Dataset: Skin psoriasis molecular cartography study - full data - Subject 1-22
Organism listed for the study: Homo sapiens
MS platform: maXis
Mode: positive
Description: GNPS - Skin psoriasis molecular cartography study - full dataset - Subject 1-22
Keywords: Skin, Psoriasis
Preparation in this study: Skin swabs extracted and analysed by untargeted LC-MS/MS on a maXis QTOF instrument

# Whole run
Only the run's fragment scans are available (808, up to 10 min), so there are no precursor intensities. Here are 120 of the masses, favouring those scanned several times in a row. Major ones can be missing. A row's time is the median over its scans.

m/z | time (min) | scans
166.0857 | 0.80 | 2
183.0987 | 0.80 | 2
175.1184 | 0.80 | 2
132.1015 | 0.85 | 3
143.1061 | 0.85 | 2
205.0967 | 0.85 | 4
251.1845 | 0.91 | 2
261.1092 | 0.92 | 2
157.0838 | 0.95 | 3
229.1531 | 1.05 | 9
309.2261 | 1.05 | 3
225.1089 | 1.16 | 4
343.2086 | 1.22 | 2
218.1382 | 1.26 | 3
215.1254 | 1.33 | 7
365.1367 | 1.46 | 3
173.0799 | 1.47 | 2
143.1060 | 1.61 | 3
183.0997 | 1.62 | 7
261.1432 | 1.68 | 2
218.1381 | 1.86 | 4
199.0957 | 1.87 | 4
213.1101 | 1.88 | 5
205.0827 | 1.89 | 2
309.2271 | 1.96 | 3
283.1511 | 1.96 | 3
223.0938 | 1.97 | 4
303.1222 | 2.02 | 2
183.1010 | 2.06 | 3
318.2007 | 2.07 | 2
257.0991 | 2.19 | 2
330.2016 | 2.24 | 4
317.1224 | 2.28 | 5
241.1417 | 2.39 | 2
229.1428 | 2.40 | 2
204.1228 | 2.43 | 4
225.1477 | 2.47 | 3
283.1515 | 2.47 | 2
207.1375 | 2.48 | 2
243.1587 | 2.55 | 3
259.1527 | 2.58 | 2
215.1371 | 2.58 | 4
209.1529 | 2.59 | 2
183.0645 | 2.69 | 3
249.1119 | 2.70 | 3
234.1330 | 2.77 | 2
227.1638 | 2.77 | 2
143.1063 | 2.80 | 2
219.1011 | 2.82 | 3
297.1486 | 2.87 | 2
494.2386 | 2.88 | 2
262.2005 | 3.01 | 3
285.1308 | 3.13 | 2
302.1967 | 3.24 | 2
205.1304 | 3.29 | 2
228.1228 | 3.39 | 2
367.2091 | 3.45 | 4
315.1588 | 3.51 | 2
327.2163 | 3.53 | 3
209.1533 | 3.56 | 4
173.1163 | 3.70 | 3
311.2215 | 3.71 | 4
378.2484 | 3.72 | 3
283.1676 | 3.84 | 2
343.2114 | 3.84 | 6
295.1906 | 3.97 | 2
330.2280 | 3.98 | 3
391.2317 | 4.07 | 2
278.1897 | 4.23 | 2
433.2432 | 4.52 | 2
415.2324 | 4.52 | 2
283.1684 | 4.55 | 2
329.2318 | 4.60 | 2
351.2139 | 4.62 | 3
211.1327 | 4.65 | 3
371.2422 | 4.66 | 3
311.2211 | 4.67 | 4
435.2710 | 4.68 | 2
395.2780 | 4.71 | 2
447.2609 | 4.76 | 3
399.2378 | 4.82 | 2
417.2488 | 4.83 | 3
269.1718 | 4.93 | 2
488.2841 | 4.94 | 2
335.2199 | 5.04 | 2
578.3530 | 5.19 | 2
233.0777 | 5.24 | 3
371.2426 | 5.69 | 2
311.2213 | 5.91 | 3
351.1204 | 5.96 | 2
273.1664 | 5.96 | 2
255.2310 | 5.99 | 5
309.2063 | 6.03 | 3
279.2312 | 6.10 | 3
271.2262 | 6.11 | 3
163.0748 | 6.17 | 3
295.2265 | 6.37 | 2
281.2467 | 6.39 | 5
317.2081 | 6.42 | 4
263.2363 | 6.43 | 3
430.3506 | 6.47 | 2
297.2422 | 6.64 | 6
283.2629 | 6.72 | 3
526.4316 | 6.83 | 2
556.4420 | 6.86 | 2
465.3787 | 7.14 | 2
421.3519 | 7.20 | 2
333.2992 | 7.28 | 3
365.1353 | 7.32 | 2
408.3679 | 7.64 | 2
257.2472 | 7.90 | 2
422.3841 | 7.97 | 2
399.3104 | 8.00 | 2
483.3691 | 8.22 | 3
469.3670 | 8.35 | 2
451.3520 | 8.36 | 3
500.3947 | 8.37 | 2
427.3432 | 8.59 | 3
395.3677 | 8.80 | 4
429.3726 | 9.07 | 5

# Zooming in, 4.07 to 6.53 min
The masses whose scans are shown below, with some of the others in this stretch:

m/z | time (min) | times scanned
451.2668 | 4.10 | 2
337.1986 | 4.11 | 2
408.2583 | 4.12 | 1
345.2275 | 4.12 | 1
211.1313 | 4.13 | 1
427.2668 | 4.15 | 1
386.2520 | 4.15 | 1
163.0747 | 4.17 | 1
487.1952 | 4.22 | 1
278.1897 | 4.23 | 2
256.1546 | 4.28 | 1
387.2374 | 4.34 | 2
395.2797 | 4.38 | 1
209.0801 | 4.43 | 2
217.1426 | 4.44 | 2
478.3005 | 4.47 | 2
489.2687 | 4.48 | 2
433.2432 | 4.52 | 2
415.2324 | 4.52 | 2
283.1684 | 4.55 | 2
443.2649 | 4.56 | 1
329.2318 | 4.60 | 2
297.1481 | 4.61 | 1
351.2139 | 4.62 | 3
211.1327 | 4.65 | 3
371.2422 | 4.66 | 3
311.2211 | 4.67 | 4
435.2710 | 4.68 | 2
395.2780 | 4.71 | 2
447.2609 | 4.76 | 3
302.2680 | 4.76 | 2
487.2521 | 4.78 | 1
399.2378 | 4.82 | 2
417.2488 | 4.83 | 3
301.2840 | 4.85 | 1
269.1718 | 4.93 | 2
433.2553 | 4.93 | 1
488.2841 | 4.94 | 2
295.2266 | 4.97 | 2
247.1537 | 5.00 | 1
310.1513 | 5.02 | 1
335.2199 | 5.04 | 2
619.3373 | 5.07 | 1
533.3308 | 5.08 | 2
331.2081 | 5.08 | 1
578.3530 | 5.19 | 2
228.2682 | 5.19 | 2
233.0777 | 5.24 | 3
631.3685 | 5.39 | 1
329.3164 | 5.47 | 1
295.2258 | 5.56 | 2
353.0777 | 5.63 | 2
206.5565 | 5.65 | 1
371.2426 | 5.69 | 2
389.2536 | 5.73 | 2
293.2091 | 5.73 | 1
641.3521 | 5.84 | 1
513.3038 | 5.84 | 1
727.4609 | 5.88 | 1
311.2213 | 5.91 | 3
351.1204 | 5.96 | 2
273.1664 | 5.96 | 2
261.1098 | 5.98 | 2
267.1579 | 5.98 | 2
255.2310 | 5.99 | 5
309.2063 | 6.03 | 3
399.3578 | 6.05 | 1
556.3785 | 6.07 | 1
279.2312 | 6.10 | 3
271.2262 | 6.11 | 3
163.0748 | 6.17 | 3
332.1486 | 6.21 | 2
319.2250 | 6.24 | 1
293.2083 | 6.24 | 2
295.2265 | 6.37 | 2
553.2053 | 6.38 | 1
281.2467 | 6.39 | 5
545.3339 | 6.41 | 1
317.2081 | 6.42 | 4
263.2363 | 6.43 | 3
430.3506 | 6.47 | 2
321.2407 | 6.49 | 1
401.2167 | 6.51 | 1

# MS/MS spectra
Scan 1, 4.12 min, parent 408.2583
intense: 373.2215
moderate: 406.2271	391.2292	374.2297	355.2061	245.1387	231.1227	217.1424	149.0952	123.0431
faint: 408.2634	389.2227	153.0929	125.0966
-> Ion formula probably C20H34N5O4+. A better scan would help confirm this.
Peak assignments: 123.0431: C7H7O2+; 125.0966: C8H13O+; 149.0952: C10H13O+; 217.1424: C11H21O4+; 231.1227: C12H15N4O+; 245.1387: C13H17N4O+; 373.2215: C20H29N4O3+ (loss of H2O + NH3); 374.2297: C20H30N4O3+•; 408.2634: C20H34N5O4+ (precursor)

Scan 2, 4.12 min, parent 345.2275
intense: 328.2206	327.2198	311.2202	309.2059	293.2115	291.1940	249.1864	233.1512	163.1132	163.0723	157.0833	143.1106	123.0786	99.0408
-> Ion formula probably C18H33O6+.

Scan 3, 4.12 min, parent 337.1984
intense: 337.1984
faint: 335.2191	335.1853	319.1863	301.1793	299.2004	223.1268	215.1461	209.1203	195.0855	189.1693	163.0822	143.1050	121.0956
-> Mass differences fit H2O to 319.1863. Small ions: 121.0956 C4H13N2O2+.

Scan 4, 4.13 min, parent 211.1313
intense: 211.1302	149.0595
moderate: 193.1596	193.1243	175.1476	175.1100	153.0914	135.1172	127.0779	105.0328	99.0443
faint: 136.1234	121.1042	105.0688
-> Composition C12H19O3+; not identified further. A better scan would help confirm this.
Peak assignments: 99.0443: C5H7O2+; 105.0328: C7H5O+; 105.0688: C8H9+; 135.1172: C10H15+ (loss of C2H4O3); 149.0595: C9H9O2+; 153.0914: C9H13O2+ (loss of C3H6O); 175.1100: C12H15O+ (loss of 2 H2O); 211.1302: C12H19O3+ (precursor)

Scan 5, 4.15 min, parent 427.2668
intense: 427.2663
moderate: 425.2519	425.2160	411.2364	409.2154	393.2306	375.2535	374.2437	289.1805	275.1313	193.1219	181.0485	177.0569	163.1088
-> Ion formula probably C23H39O7+. A better scan would help confirm this.

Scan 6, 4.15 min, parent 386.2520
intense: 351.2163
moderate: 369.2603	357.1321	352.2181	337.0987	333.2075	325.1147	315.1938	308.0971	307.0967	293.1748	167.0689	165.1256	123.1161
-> Ranked ion formulas (unconfirmed): C20H36NO6+, score 0.12. Mass differences fit H2O + NH3 to 351.2163. Small ions: 123.1161 C9H15+.

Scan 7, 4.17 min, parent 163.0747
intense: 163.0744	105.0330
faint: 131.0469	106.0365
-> Composition C10H11O2+; not identified further. A better scan would help confirm this.
Candidates for C10H10O2 [M+H]+, with the chance of each: Allyl benzoate, C=CCOC(=O)c1ccccc1 26%; Benzoylacetone, CC(=O)CC(=O)c1ccccc1 4%; something else 70%
Peak assignments: 105.0330: C7H5O+ (loss of C3H6O); 163.0744: C10H11O2+ (precursor)

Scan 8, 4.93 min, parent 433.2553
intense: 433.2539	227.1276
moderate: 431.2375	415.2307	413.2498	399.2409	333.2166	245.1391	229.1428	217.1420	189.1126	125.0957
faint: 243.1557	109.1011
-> Mass differences fit HF to 413.2498. Small ions: 109.1011 C8H13+.

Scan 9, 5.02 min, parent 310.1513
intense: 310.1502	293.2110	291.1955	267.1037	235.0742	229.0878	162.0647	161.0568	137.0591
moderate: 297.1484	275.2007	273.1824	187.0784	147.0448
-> Ion formula probably C13H20N5O4+. The call may need more than this one scan.

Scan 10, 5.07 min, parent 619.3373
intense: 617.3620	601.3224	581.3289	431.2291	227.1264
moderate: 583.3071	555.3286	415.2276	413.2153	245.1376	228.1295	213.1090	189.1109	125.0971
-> Mass differences fit H2O to 601.3224.

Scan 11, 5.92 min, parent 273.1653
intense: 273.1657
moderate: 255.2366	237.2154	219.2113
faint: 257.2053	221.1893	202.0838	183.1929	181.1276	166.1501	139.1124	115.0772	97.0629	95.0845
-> Small ions: 139.1124 C9H15O+.

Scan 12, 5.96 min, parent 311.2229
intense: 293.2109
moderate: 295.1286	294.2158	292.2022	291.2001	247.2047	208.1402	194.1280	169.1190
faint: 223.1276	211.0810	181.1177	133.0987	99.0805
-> Ion C18H31O4+, likely [M+H]+ of C18H30O4; structure open.
Peak assignments: 99.0805: C6H11O+; 247.2047: C17H27O+ (loss of CH2O2 + H2O); 293.2109: C18H29O3+ (loss of H2O)

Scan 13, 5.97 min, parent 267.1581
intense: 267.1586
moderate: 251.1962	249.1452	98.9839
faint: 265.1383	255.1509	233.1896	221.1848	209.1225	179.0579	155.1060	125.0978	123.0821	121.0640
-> Ion C15H23O4+, likely [M+H]+ of C15H22O4; structure open.

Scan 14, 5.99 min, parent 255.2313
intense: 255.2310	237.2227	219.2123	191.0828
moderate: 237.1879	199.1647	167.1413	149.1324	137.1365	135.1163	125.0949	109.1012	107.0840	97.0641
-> Composition C16H31O2+; not identified further.

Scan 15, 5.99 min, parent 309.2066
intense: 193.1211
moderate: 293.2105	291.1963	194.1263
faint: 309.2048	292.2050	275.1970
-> Ion C18H29O4+, likely [M+H]+ of C18H28O4; structure open. A better scan would help confirm this.
Peak assignments: 193.1211: C12H17O2+; 291.1963: C18H27O3+ (loss of H2O); 309.2048: C18H29O4+ (precursor)

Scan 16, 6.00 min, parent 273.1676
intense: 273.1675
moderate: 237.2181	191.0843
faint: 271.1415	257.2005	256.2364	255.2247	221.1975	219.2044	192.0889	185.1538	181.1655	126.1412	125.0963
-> No confident match or formula.

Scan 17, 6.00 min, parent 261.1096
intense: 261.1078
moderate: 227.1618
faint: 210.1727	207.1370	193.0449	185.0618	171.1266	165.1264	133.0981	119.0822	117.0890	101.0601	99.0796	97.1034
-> Ion formula probably C13H18NaO4+. Another ion of the same compound would help confirm this.

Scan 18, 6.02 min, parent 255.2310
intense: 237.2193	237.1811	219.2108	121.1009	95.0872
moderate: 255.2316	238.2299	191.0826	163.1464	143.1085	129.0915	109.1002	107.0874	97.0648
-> Composition C16H31O2+; not identified further. Some main peaks are unassigned, so the spectrum may be mixed.

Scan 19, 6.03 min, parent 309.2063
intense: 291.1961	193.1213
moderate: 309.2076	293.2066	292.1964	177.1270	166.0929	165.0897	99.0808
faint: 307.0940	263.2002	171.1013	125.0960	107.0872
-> A weak lead: FA 18:4;O2, C18H28O4, [M+H]+.
Peak assignments: 99.0808: C6H11O+; 125.0960: C8H13O+; 165.0897: C10H13O2+; 171.1013: C9H15O3+; 177.1270: C12H17O+; 193.1213: C12H17O2+; 263.2002: C17H27O2+ (loss of CH2O2); 291.1961: C18H27O3+ (loss of H2O); 309.2076: C18H29O4+ (precursor)

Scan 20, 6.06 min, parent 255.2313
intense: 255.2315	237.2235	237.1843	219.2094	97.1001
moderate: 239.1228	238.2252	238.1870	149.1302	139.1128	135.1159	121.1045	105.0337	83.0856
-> Composition C16H31O2+; not identified further.

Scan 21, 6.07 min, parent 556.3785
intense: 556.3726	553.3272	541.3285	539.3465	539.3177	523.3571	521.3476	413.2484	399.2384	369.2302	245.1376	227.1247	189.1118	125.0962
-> No annotation.

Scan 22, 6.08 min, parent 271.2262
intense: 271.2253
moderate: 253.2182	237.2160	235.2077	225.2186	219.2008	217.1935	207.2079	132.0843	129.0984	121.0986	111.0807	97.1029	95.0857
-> Composition C16H31O3+; not identified further.

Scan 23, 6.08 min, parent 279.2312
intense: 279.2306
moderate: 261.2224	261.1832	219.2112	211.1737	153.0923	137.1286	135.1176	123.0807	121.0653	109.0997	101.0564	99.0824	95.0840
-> Composition C18H31O2+; not identified further.

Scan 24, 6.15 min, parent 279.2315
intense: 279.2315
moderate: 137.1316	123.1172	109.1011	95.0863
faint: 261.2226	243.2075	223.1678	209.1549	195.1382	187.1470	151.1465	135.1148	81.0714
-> Probably FA 18:3, C18H30O2, as [M+H]+.
Peak assignments: 95.0863: C7H11+; 109.1011: C8H13+; 123.1172: C9H15+; 137.1316: C10H17+; 195.1382: C12H19O2+ (loss of C6H12); 223.1678: C14H23O2+ (loss of C4H8); 261.2226: C18H29O+ (loss of H2O); 279.2315: C18H31O2+ (precursor)

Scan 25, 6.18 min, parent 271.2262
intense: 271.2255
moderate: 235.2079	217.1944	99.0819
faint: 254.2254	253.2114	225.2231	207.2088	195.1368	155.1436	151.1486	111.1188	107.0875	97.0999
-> Composition C16H31O3+; not identified further.

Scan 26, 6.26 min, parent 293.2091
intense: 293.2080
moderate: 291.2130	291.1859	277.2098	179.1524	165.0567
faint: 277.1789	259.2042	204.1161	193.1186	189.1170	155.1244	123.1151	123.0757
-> Ion formula probably C16H30NaO3+. Another ion of the same compound would help confirm this.

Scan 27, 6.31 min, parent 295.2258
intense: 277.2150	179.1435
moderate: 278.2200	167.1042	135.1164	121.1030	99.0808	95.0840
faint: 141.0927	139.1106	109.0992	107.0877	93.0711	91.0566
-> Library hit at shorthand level: FA 18:3;O | C18H30O3 | [M+H]+.
Peak assignments: 99.0808: C6H11O+; 135.1164: C10H15+; 179.1435: C12H19O+; 277.2150: C18H29O2+ (loss of H2O)

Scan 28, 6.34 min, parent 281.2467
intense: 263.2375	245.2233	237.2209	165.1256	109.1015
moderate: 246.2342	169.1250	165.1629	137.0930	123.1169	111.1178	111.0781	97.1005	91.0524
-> Composition C18H33O2+; not identified further. A better scan would help confirm this.

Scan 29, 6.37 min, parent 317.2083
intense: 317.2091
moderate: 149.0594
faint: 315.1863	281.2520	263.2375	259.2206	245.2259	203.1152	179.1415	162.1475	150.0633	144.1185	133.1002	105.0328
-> Elutes with scan 27, and together they fit one molecule, C18H30O3, as [M+H]+ there and [M+Na]+ here. Going by this scan only: Ion formula probably C20H29O3+. A better scan would help confirm this.
Peak assignments: 105.0328: C7H5O+; 133.1002: C10H13+; 149.0594: C9H9O2+; 179.1415: C12H19O+; 245.2259: C18H29+ (loss of C2O3); 317.2091: C20H29O3+ (precursor)

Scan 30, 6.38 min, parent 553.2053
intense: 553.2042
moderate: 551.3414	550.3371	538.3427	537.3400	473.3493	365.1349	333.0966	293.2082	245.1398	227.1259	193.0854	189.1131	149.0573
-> No annotation.

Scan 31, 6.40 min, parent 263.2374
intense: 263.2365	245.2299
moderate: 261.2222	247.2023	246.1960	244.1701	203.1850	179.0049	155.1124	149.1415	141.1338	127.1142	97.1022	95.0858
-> Ion formula probably C18H31O+.

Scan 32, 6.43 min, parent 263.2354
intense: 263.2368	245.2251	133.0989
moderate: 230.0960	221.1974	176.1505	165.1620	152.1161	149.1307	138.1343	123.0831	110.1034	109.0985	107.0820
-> Ion formula probably C18H31O+. Some main peaks are unassigned, so the spectrum may be mixed.

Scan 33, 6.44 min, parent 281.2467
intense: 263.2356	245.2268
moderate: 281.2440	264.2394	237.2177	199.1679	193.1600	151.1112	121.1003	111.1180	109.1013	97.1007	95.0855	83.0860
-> Probably FA 18:2, C18H32O2, as [M+H]+.
Peak assignments: 83.0860: C6H11+; 95.0855: C7H11+; 97.1007: C7H13+; 109.1013: C8H13+; 121.1003: C9H13+; 151.1112: C10H15O+; 199.1679: C12H23O2+ (loss of C6H10); 245.2268: C18H29+ (loss of 2 H2O); 263.2356: C18H31O+ (loss of H2O); 281.2440: C18H33O2+ (precursor)

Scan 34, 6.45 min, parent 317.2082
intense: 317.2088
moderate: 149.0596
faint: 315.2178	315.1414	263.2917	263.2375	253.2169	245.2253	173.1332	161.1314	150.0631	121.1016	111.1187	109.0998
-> Elutes with scan 27, and together they fit one molecule, C18H30O3, as [M+H]+ there and [M+Na]+ here. From this scan alone: Ion formula probably C20H29O3+. A better scan would help confirm this.

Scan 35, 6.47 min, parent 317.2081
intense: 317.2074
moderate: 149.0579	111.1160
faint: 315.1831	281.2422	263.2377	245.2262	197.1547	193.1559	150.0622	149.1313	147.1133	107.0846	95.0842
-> Comes out with scan 27, and the two masses fit one molecule, C18H30O3, as [M+H]+ there and [M+Na]+ here. So this ion is probably C18H30NaO3+.
Peak assignments: 95.0842: C7H11+; 107.0846: C8H11+; 111.1160: C8H15+; 149.0579: C7H10NaO2+; 149.1313: C11H17+; 193.1559: C11H22NaO+; 317.2074: C18H30NaO3+ (precursor)

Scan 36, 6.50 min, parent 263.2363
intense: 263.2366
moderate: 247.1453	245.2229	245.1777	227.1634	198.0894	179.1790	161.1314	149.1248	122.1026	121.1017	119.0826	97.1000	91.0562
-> Ion formula probably C18H31O+.

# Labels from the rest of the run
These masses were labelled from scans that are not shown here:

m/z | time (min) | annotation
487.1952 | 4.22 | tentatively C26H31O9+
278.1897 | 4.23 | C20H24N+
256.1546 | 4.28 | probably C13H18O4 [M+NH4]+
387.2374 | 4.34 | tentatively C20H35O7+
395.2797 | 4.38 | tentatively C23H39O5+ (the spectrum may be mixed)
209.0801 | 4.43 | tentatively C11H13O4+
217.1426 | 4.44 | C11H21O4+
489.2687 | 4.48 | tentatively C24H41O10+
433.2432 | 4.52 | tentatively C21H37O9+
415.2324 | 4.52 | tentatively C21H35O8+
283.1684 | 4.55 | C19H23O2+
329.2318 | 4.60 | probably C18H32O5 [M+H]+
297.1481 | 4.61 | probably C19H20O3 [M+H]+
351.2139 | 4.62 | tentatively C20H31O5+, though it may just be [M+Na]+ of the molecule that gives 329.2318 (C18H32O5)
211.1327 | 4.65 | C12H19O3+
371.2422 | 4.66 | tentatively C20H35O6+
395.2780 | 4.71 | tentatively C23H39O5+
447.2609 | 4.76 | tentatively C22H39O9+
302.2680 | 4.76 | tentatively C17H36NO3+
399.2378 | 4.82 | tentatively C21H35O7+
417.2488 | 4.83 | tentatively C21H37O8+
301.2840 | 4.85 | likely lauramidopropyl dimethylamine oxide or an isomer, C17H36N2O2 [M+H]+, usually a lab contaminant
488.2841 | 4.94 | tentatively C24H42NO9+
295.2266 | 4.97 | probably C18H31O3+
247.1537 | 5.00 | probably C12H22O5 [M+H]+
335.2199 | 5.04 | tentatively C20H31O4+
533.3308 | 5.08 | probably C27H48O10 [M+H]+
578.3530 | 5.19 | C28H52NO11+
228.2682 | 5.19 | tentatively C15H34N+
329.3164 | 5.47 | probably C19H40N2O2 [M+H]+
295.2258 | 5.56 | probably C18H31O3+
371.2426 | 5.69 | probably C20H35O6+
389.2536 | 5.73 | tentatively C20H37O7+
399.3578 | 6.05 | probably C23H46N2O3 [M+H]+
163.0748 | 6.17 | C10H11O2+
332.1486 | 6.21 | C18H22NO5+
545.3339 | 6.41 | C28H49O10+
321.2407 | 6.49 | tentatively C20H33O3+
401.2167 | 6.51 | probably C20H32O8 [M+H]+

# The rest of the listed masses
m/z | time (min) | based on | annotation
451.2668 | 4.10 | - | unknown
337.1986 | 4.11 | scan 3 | unknown
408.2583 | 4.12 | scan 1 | tentatively C20H34N5O4+
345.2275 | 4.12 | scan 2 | tentatively C18H33O6+
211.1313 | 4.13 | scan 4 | probably C12H19O3+
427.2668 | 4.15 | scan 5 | tentatively C23H39O7+
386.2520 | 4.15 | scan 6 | unknown
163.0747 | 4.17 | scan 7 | probably C10H11O2+
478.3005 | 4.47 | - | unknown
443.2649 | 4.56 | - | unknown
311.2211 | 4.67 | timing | probably [M+H-H2O]+ of the molecule that gives 329.2318 (C18H32O5)
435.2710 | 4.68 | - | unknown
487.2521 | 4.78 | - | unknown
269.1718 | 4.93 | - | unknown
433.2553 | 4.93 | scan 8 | unknown
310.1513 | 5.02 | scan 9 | tentatively C13H20N5O4+
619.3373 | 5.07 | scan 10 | unknown
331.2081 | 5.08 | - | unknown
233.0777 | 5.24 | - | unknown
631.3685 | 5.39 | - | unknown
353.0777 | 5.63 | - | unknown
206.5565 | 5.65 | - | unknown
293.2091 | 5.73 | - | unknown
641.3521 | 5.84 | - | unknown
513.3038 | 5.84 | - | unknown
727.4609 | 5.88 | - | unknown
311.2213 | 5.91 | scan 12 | probably C18H30O4 [M+H]+
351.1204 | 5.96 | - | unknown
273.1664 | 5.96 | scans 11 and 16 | unknown
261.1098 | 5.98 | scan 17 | tentatively C13H18NaO4+
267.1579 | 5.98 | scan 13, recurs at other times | probably C15H22O4 [M+H]+ (perhaps background, or a peak's tail)
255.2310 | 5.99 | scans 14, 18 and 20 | probably C16H31O2+
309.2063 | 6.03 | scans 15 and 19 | tentatively FA 18:4;O2, C18H28O4 [M+H]+
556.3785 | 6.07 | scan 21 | unknown
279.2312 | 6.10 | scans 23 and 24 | likely FA 18:3, C18H30O2 [M+H]+
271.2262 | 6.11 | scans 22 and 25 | probably C16H31O3+
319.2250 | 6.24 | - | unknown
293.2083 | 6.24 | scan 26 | tentatively C16H30NaO3+
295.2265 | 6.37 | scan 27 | putatively FA 18:3;O, C18H30O3 [M+H]+
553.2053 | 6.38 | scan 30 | unknown
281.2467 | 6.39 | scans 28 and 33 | likely FA 18:2, C18H32O2 [M+H]+
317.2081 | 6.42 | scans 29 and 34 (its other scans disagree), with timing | tentatively C20H29O3+, though it may just be [M+Na]+ of the molecule that gives 295.2265 (putatively FA 18:3;O)
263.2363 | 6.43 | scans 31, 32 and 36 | tentatively C18H31O+
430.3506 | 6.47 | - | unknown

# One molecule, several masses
- At 4.60 min, 2 masses probably come from one molecule, C18H32O5: 329.2318 [M+H]+ and 311.2211 [M+H-H2O]+.